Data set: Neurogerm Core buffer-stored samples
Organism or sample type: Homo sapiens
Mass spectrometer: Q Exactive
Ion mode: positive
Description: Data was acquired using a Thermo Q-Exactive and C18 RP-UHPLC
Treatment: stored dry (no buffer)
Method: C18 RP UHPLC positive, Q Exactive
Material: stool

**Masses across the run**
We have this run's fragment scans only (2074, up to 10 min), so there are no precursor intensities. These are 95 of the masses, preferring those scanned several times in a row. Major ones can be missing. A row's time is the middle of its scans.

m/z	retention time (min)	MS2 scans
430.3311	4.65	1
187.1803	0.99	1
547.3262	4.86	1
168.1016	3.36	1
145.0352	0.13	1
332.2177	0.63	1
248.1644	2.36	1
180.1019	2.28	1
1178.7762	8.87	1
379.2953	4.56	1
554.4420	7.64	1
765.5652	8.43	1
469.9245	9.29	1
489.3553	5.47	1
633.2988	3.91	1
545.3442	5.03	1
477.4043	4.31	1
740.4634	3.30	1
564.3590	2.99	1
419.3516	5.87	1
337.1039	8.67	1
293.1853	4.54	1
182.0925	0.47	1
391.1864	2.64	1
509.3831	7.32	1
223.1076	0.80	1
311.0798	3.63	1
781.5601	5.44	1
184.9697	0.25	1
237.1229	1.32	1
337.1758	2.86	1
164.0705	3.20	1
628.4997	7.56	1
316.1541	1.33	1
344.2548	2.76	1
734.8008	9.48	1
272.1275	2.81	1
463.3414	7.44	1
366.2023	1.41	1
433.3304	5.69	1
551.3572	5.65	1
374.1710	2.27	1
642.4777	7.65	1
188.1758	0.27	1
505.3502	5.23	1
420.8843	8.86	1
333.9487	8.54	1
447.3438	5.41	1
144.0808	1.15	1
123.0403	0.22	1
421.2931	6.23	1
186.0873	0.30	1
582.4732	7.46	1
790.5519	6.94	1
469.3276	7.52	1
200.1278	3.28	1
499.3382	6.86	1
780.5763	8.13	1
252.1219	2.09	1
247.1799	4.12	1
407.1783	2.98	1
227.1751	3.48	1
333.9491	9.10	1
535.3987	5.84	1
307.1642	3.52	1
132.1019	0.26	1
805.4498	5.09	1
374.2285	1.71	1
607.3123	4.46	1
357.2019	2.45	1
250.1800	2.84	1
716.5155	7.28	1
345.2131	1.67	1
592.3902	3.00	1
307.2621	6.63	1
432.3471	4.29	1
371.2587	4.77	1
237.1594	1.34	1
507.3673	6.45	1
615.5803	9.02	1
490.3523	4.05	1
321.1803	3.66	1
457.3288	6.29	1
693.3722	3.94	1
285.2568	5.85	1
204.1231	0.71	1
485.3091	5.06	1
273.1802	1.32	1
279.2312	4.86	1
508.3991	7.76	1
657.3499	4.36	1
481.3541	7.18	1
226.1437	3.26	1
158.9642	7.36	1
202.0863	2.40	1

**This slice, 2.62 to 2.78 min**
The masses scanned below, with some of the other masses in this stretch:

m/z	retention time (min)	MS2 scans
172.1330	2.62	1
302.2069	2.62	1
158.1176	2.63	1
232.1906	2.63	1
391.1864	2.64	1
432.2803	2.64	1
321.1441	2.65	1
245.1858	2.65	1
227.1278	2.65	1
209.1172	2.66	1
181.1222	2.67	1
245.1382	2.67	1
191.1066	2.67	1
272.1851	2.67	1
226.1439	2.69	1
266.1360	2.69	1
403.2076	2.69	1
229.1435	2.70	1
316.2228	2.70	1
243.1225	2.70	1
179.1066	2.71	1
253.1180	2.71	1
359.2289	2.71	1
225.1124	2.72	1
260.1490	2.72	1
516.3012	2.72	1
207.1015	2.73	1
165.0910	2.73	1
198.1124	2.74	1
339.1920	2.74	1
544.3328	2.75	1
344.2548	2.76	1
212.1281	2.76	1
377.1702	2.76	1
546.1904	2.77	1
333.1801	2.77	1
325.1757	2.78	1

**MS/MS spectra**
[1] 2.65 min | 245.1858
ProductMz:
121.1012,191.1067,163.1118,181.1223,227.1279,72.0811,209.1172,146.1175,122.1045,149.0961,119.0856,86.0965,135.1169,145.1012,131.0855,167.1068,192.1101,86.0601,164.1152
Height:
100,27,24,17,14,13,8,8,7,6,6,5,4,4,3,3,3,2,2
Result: Likely formula C12H24N2O3 ([M+H]+, ion C12H25N2O3+). A better scan would help confirm this.
Assigned peaks:
181.1223 = C11H17O2+
163.1118 = C11H15O+
149.0961 = C10H13O+
146.1175 = C7H16NO2+ loss of C5H9NO
145.1012 = C11H13+
135.1169 = C10H15+
121.1012 = C9H13+
119.0856 = C9H11+
86.0965 = C5H12N+ loss of C7H13NO3
72.0811 = C4H10N+ loss of C8H15NO3

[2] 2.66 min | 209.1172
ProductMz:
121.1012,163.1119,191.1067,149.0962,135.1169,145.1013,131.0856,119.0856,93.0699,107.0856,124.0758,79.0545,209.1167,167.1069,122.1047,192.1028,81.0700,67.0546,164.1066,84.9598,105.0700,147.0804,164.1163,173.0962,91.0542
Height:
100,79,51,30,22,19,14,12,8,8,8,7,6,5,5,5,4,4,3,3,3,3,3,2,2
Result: Likely formula C12H16O3 ([M+H]+, ion C12H17O3+).
Assigned peaks:
209.1167 = C12H17O3+ precursor
191.1067 = C12H15O2+ loss of H2O
167.1069 = C10H15O2+ loss of C2H2O
163.1119 = C11H15O+ loss of CH2O2
149.0962 = C10H13O+ loss of C2H4O2
145.1013 = C11H13+ loss of CH2O2 + H2O
135.1169 = C10H15+ loss of C2H2O3
131.0856 = C10H11+ loss of C2H6O3
121.1012 = C9H13+ loss of C3H4O3
119.0856 = C9H11+ loss of C3H6O3
107.0856 = C8H11+ loss of C4H6O3
93.0699 = C7H9+ loss of C5H8O3
79.0545 = C6H7+ loss of C6H10O3

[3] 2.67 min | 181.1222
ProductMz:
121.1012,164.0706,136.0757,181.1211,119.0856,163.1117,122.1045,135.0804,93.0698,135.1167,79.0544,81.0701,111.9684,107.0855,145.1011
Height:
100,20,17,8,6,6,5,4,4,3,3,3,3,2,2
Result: Likely formula C11H16O2 ([M+H]+, ion C11H17O2+).
Assigned peaks:
181.1211 = C11H17O2+ precursor
163.1117 = C11H15O+ loss of H2O
135.0804 = C9H11O+ loss of C2H6O
121.1012 = C9H13+ loss of C2H4O2
119.0856 = C9H11+ loss of C2H6O2

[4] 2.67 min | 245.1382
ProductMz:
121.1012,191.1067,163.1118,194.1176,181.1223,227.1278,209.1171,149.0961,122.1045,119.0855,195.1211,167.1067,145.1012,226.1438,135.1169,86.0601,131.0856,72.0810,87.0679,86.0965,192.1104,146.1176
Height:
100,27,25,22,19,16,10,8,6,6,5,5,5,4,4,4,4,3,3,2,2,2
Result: Likely formula C12H20O5 ([M+H]+, ion C12H21O5+).
Assigned peaks:
227.1278 = C12H19O4+ loss of H2O
209.1171 = C12H17O3+ loss of 2 H2O
191.1067 = C12H15O2+ loss of 3 H2O
181.1223 = C11H17O2+ loss of CH2O2 + H2O
167.1067 = C10H15O2+ loss of C2H6O3
163.1118 = C11H15O+
149.0961 = C10H13O+
145.1012 = C11H13+
135.1169 = C10H15+ loss of C2H6O5
121.1012 = C9H13+ loss of C3H8O5
119.0855 = C9H11+

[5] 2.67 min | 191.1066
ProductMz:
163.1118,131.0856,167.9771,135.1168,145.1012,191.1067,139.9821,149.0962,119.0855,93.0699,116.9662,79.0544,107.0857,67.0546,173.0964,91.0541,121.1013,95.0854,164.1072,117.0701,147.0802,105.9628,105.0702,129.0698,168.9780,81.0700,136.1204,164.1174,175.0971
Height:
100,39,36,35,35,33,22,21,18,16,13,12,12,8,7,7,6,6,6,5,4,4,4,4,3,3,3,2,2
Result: Appears at about the same time as scan 2, and the two masses fit one molecule, C12H16O3, as [M+H]+ there and [M+H-H2O]+ here. So this ion is probably C12H15O2+.
Assigned peaks:
191.1067 = C12H15O2+ precursor
173.0964 = C12H13O+ loss of H2O
163.1118 = C11H15O+ loss of CO
149.0962 = C10H13O+ loss of C2H2O
147.0802 = C10H11O+ loss of C2H4O
145.1012 = C11H13+ loss of CH2O2
135.1168 = C10H15+ loss of C2O2
131.0856 = C10H11+ loss of C2H4O2
121.1013 = C9H13+ loss of C3H2O2
119.0855 = C9H11+ loss of C3H4O2
117.0701 = C9H9+ loss of C3H6O2
107.0857 = C8H11+ loss of C4H4O2
95.0854 = C7H11+ loss of C5H4O2
93.0699 = C7H9+ loss of C5H6O2
91.0541 = C7H7+ loss of C5H8O2
79.0544 = C6H7+ loss of C6H8O2
67.0546 = C5H7+ loss of C7H8O2

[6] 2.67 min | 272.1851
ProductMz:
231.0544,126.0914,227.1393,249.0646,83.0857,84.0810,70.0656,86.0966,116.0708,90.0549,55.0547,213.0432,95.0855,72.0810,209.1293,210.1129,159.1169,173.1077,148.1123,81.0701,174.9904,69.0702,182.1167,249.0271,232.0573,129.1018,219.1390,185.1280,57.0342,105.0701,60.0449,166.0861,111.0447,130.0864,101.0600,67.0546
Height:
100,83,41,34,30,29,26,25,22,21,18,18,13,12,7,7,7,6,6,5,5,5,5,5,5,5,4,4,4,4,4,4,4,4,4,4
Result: Tentative composition C14H26NO4+. This ion alone may not settle the call.
Assigned peaks:
219.1390 = C14H19O2+ loss of 2 H2O + NH3
210.1129 = C11H16NO3+
182.1167 = C10H16NO2+ loss of C4H10O2
159.1169 = C12H15+
148.1123 = C10H14N+
126.0914 = C7H12NO+ loss of C7H14O3
116.0708 = C5H10NO2+ loss of C9H16O2
111.0447 = C6H7O2+ loss of C8H19NO2
105.0701 = C8H9+
95.0855 = C7H11+ loss of C7H15NO4
90.0549 = C3H8NO2+ loss of C11H18O2
86.0966 = C5H12N+ loss of C9H14O4
84.0810 = C5H10N+ loss of C9H16O4
83.0857 = C6H11+ loss of C8H15NO4
81.0701 = C6H9+ loss of C8H17NO4
72.0810 = C4H10N+
70.0656 = C4H8N+
69.0702 = C5H9+
60.0449 = C2H6NO+
57.0342 = C3H5O+
55.0547 = C4H7+

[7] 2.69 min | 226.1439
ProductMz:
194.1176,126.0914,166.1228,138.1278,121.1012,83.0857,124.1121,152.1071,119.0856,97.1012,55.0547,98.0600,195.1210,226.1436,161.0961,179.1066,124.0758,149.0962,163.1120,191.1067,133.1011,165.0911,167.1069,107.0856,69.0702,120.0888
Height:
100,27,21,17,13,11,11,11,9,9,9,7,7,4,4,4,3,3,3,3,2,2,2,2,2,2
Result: Comes out with scan 2, and the two masses fit one molecule, C12H16O3, as [M+H]+ there and [M+NH4]+ here. The ion is then C12H20NO3+.
Assigned peaks:
226.1436 = C12H20NO3+ precursor
194.1176 = C11H16NO2+ loss of CH4O
166.1228 = C10H16NO+ loss of C2H4O2
161.0961 = C11H13O+
152.1071 = C9H14NO+ loss of C3H6O2
138.1278 = C9H16N+ loss of C3H4O3
126.0914 = C7H12NO+ loss of C5H8O2
124.1121 = C8H14N+ loss of C4H6O3
121.1012 = C9H13+ loss of C3H7NO3
119.0856 = C9H11+ loss of C3H9NO3
98.0600 = C5H8NO+ loss of C7H12O2
97.1012 = C7H13+ loss of C5H7NO3
83.0857 = C6H11+ loss of C6H9NO3
55.0547 = C4H7+ loss of C8H13NO3

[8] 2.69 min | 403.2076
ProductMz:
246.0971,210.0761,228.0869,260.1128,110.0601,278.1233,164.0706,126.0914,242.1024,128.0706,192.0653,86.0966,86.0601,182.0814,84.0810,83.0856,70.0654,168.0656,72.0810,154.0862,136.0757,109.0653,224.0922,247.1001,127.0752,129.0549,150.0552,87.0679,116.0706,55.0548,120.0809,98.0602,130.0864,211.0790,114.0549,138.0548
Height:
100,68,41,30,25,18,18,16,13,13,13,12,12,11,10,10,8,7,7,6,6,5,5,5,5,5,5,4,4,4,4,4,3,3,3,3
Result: Tentative composition C18H31N2O8+.
Assigned peaks:
278.1233 = C11H20NO7+ loss of C7H11NO
260.1128 = C11H18NO6+ loss of C7H13NO2
246.0971 = C10H16NO6+ loss of C8H15NO2
242.1024 = C11H16NO5+ loss of C7H15NO3
228.0869 = C10H14NO5+ loss of C8H17NO3
224.0922 = C11H14NO4+ loss of C7H17NO4
210.0761 = C10H12NO4+ loss of C8H19NO4
192.0653 = C10H10NO3+
182.0814 = C9H12NO3+
168.0656 = C8H10NO3+
164.0706 = C9H10NO2+
154.0862 = C8H12NO2+
150.0552 = C8H8NO2+
136.0757 = C8H10NO+
129.0549 = C6H9O3+
128.0706 = C6H10NO2+
127.0752 = C7H11O2+
126.0914 = C7H12NO+
120.0809 = C8H10N+
116.0706 = C5H10NO2+
110.0601 = C6H8NO+
109.0653 = C7H9O+
86.0966 = C5H12N+
86.0601 = C4H8NO+
84.0810 = C5H10N+
83.0856 = C6H11+
72.0810 = C4H10N+
70.0654 = C4H8N+
55.0548 = C4H7+

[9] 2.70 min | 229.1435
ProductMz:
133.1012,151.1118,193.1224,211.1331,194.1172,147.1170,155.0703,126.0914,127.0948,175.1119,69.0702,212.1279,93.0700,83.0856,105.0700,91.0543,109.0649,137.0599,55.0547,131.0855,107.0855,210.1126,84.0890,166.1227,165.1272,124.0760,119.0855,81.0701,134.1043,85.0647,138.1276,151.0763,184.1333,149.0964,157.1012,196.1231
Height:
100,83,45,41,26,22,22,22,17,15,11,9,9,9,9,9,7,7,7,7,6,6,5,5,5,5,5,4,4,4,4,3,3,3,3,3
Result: Likely formula C12H20O4 ([M+H]+, ion C12H21O4+).
Assigned peaks:
211.1331 = C12H19O3+ loss of H2O
193.1224 = C12H17O2+ loss of 2 H2O
175.1119 = C12H15O+ loss of 3 H2O
165.1272 = C11H17O+ loss of CH2O2 + H2O
155.0703 = C8H11O3+ loss of C4H10O
151.1118 = C10H15O+ loss of C2H6O3
147.1170 = C11H15+
133.1012 = C10H13+
131.0855 = C10H11+
119.0855 = C9H11+
109.0649 = C7H9O+ loss of C5H12O3
107.0855 = C8H11+ loss of C4H10O4
105.0700 = C8H9+
93.0700 = C7H9+ loss of C5H12O4
91.0543 = C7H7+
85.0647 = C5H9O+ loss of C7H12O3
83.0856 = C6H11+ loss of C6H10O4
81.0701 = C6H9+ loss of C6H12O4
69.0702 = C5H9+ loss of C7H12O4
55.0547 = C4H7+ loss of C8H14O4
Chance of each structure for C12H20O4 [M+H]+:
11-hydroxy-9,10-dihydrojasmonic acid, CC(O)CCCC1C(=O)CCC1CC(=O)O: 0.09
12-hydroxy-9,10-dihydrojasmonic acid, O=C(O)CC1CCC(=O)C1CCCCCO: 0.06
CCC(O)CCC1C(=O)CCC1CC(=O)O (in silico): 0.03
something else: 0.82

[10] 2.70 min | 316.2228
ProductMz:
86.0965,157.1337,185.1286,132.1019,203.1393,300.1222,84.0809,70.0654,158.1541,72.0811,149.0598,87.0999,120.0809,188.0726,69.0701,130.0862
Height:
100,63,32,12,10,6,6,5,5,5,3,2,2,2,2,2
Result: Likely formula C15H29N3O4 ([M+H]+, ion C15H30N3O4+).
Assigned peaks:
203.1393 = C9H19N2O3+ loss of C6H11NO
185.1286 = C9H17N2O2+ loss of C6H13NO2
158.1541 = C9H20NO+ loss of C6H10N2O3
157.1337 = C8H17N2O+ loss of C7H13NO3
132.1019 = C6H14NO2+ loss of C9H16N2O2
86.0965 = C5H12N+
84.0809 = C5H10N+
72.0811 = C4H10N+
70.0654 = C4H8N+
Chance of each structure for C15H29N3O4 [M+H]+:
Ala-Ile-Ile, CCC(C)C(NC(=O)C(NC(=O)C(C)N)C(C)CC)C(=O)O: 0.08
Ala-Ile-Leu, CCC(C)C(NC(=O)C(C)N)C(=O)NC(CC(C)C)C(=O)O: 0.06
Ala-Leu-Ile, CCC(C)C(NC(=O)C(CC(C)C)NC(=O)C(C)N)C(=O)O: 0.05
Ala-Leu-Leu, CC(C)CC(NC(=O)C(CC(C)C)NC(=O)C(C)N)C(=O)O: 0.03
something else: 0.78

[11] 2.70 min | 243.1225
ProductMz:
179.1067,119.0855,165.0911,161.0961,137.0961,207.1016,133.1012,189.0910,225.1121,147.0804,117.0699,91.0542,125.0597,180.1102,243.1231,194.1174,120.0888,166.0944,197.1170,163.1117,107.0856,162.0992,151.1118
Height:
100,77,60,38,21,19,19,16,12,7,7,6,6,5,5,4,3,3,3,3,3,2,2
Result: Composition C12H19O5+; not identified further.
Assigned peaks:
243.1231 = C12H19O5+ precursor
225.1121 = C12H17O4+ loss of H2O
207.1016 = C12H15O3+ loss of 2 H2O
189.0910 = C12H13O2+ loss of 3 H2O
179.1067 = C11H15O2+ loss of CH2O2 + H2O
165.0911 = C10H13O2+ loss of C2H6O3
161.0961 = C11H13O+
147.0804 = C10H11O+
137.0961 = C9H13O+ loss of C3H6O4
133.1012 = C10H13+ loss of C2H6O5
125.0597 = C7H9O2+ loss of C5H10O3
119.0855 = C9H11+ loss of C3H8O5
117.0699 = C9H9+
91.0542 = C7H7+ loss of C5H12O5

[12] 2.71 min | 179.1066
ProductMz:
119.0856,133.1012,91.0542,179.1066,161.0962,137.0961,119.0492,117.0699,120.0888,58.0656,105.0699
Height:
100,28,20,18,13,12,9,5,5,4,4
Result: Composition C11H15O2+; not identified further.
Assigned peaks:
179.1066 = C11H15O2+ precursor
161.0962 = C11H13O+ loss of H2O
137.0961 = C9H13O+ loss of C2H2O
133.1012 = C10H13+ loss of CH2O2
119.0856 = C9H11+ loss of C2H4O2
119.0492 = C8H7O+ loss of C3H8O
117.0699 = C9H9+ loss of C2H6O2
105.0699 = C8H9+ loss of C3H6O2
91.0542 = C7H7+ loss of C4H8O2

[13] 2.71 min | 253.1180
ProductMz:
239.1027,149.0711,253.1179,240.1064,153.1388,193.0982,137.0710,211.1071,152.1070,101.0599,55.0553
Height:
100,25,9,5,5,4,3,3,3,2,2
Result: Likely formula C12H16N2O4 ([M+H]+, ion C12H17N2O4+).
Assigned peaks:
253.1179 = C12H17N2O4+ precursor
239.1027 = C11H15N2O4+ loss of CH2
153.1388 = C9H17N2+ loss of C3O4
149.0711 = C8H9N2O+ loss of C4H8O3

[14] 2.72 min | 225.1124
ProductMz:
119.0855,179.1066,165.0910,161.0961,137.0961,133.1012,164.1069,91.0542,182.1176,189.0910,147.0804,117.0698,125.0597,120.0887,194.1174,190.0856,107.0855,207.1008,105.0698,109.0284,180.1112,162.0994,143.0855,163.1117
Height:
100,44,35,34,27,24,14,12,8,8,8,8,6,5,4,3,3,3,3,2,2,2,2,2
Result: Composition C12H17O4+; not identified further.
Assigned peaks:
189.0910 = C12H13O2+ loss of 2 H2O
179.1066 = C11H15O2+ loss of CH2O2
165.0910 = C10H13O2+ loss of C2H4O2
161.0961 = C11H13O+ loss of CH2O2 + H2O
147.0804 = C10H11O+ loss of C2H6O3
137.0961 = C9H13O+ loss of C3H4O3
133.1012 = C10H13+ loss of C2H4O4
125.0597 = C7H9O2+ loss of C5H8O2
119.0855 = C9H11+ loss of C3H6O4
117.0698 = C9H9+ loss of C3H8O4
91.0542 = C7H7+ loss of C5H10O4

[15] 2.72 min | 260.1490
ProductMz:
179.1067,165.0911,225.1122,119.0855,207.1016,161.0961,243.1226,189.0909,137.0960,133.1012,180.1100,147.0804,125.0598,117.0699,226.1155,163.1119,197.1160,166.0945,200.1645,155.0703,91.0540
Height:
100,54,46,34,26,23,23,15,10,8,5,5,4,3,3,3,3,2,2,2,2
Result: Composition C12H22NO5+; not identified further.
Assigned peaks:
243.1226 = C12H19O5+ loss of NH3
225.1122 = C12H17O4+ loss of H2O + NH3
207.1016 = C12H15O3+ loss of 2 H2O + NH3
189.0909 = C12H13O2+
179.1067 = C11H15O2+
165.0911 = C10H13O2+
161.0961 = C11H13O+
147.0804 = C10H11O+
137.0960 = C9H13O+ loss of C3H9NO4
133.1012 = C10H13+
119.0855 = C9H11+

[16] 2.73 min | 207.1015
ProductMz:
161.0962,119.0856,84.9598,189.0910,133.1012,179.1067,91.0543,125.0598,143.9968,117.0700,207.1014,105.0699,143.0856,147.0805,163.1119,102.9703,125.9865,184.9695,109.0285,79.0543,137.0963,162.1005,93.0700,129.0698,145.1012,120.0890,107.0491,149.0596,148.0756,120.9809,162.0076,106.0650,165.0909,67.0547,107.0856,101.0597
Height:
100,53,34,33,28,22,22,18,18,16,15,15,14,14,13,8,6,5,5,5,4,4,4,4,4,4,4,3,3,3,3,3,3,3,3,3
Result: Composition C12H15O3+; not identified further.
Assigned peaks:
207.1014 = C12H15O3+ precursor
189.0910 = C12H13O2+ loss of H2O
179.1067 = C11H15O2+ loss of CO
163.1119 = C11H15O+ loss of CO2
161.0962 = C11H13O+ loss of CH2O2
147.0805 = C10H11O+ loss of C2H4O2
143.0856 = C11H11+ loss of CH2O2 + H2O
137.0963 = C9H13O+ loss of C3H2O2
133.1012 = C10H13+ loss of C2H2O3
129.0698 = C10H9+ loss of C2H6O3
125.0598 = C7H9O2+ loss of C5H6O
119.0856 = C9H11+ loss of C3H4O3
117.0700 = C9H9+ loss of C3H6O3
109.0285 = C6H5O2+ loss of C6H10O
105.0699 = C8H9+ loss of C4H6O3
93.0700 = C7H9+ loss of C5H6O3
91.0543 = C7H7+ loss of C5H8O3
79.0543 = C6H7+ loss of C6H8O3

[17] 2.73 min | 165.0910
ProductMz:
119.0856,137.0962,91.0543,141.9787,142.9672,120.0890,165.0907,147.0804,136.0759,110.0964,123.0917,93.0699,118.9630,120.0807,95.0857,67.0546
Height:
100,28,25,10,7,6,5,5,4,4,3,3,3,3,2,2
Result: Likely formula C10H12O2 ([M+H]+, ion C10H13O2+).
Assigned peaks:
165.0907 = C10H13O2+ precursor
147.0804 = C10H11O+ loss of H2O
137.0962 = C9H13O+ loss of CO
119.0856 = C9H11+ loss of CH2O2
91.0543 = C7H7+ loss of C3H6O2

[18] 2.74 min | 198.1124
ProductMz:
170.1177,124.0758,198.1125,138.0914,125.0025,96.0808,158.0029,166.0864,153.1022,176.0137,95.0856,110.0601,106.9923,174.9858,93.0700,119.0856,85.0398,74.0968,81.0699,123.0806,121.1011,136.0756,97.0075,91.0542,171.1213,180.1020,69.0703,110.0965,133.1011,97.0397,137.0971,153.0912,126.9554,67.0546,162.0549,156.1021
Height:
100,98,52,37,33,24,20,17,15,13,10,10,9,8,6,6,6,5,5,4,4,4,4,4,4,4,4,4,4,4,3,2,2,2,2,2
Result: Composition C10H16NO3+; not identified further.
Assigned peaks:
198.1125 = C10H16NO3+ precursor
170.1177 = C9H16NO2+ loss of CO
166.0864 = C9H12NO2+ loss of CH4O
138.0914 = C8H12NO+ loss of C2H4O2
136.0756 = C8H10NO+ loss of C2H6O2
124.0758 = C7H10NO+ loss of C3H6O2
123.0806 = C8H11O+ loss of C2H5NO2
121.1011 = C9H13+ loss of CH3NO3
119.0856 = C9H11+ loss of CH5NO3
110.0601 = C6H8NO+ loss of C4H8O2
96.0808 = C6H10N+ loss of C4H6O3
95.0856 = C7H11+ loss of C3H5NO3
93.0700 = C7H9+ loss of C3H7NO3
91.0542 = C7H7+ loss of C3H9NO3
81.0699 = C6H9+ loss of C4H7NO3
74.0968 = C4H12N+ loss of C6H4O3

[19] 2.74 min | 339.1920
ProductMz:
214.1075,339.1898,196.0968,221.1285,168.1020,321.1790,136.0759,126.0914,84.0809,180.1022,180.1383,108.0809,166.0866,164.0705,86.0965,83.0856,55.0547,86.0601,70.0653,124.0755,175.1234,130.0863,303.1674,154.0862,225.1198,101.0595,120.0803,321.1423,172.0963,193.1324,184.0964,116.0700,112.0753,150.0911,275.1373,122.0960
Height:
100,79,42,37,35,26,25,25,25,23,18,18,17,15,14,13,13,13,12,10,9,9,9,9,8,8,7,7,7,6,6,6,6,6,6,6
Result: Tentative composition C17H27N2O5+. This ion alone may not settle the call.
Assigned peaks:
339.1898 = C17H27N2O5+ precursor
221.1285 = C12H17N2O2+ loss of C5H10O3
214.1075 = C10H16NO4+ loss of C7H11NO
196.0968 = C10H14NO3+ loss of C7H13NO2
184.0964 = C9H14NO3+ loss of C8H13NO2
180.1383 = C11H18NO+ loss of C6H9NO4
180.1022 = C10H14NO2+ loss of C7H13NO3
175.1234 = C11H15N2+ loss of C6H12O5
172.0963 = C8H14NO3+ loss of C9H13NO2
168.1020 = C9H14NO2+ loss of C8H13NO3
166.0866 = C9H12NO2+ loss of C8H15NO3
164.0705 = C9H10NO2+ loss of C8H17NO3
154.0862 = C8H12NO2+ loss of C9H15NO3
150.0911 = C9H12NO+ loss of C8H15NO4
136.0759 = C8H10NO+
130.0863 = C6H12NO2+
126.0914 = C7H12NO+
124.0755 = C7H10NO+
122.0960 = C8H12N+
120.0803 = C8H10N+
116.0700 = C5H10NO2+
112.0753 = C6H10NO+
108.0809 = C7H10N+
101.0595 = C5H9O2+
86.0965 = C5H12N+
86.0601 = C4H8NO+
84.0809 = C5H10N+
83.0856 = C6H11+
70.0653 = C4H8N+
55.0547 = C4H7+

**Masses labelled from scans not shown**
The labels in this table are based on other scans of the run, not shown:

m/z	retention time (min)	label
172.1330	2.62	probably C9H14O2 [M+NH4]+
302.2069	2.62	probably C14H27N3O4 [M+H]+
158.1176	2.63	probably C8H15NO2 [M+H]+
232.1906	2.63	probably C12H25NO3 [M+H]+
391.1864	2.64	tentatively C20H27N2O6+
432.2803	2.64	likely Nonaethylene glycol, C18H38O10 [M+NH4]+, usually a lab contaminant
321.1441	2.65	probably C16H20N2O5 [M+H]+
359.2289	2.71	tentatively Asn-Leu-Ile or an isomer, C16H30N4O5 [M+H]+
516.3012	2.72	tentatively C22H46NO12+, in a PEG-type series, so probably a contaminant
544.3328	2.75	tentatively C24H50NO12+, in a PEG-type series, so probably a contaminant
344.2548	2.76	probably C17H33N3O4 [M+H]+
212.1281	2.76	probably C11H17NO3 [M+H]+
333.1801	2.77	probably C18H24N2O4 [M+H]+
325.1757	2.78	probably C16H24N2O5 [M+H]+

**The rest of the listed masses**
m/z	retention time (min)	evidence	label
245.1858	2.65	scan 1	probably C12H24N2O3 [M+H]+
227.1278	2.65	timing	probably [M+H-H2O]+ of the molecule that gives 245.1382 (C12H20O5)
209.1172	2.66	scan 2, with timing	probably [M+H-2H2O]+ of the molecule that gives 245.1382 (C12H20O5)
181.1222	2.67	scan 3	probably C11H16O2 [M+H]+
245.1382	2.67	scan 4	probably C12H20O5 [M+H]+
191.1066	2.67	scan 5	C12H15O2+
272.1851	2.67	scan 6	tentatively C14H26NO4+
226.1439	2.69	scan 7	probably C12H19NO3 [M+H]+
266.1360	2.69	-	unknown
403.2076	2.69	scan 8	tentatively C18H31N2O8+
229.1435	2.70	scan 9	probably C12H20O4 [M+H]+
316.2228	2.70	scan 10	probably C15H29N3O4 [M+H]+
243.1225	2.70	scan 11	C12H19O5+
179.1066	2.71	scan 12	C11H15O2+
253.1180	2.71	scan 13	probably C12H16N2O4 [M+H]+
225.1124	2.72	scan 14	C12H17O4+
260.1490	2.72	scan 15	C12H22NO5+
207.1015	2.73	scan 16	C12H15O3+
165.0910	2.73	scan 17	probably C10H12O2 [M+H]+
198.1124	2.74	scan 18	C10H16NO3+
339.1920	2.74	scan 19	tentatively C17H27N2O5+
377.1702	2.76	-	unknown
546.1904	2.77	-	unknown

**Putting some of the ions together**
- At 2.67 min, 3 masses probably come from one molecule, C12H20O5: 245.1382 [M+H]+, 227.1278 [M+H-H2O]+ and 209.1172 [M+H-2H2O]+.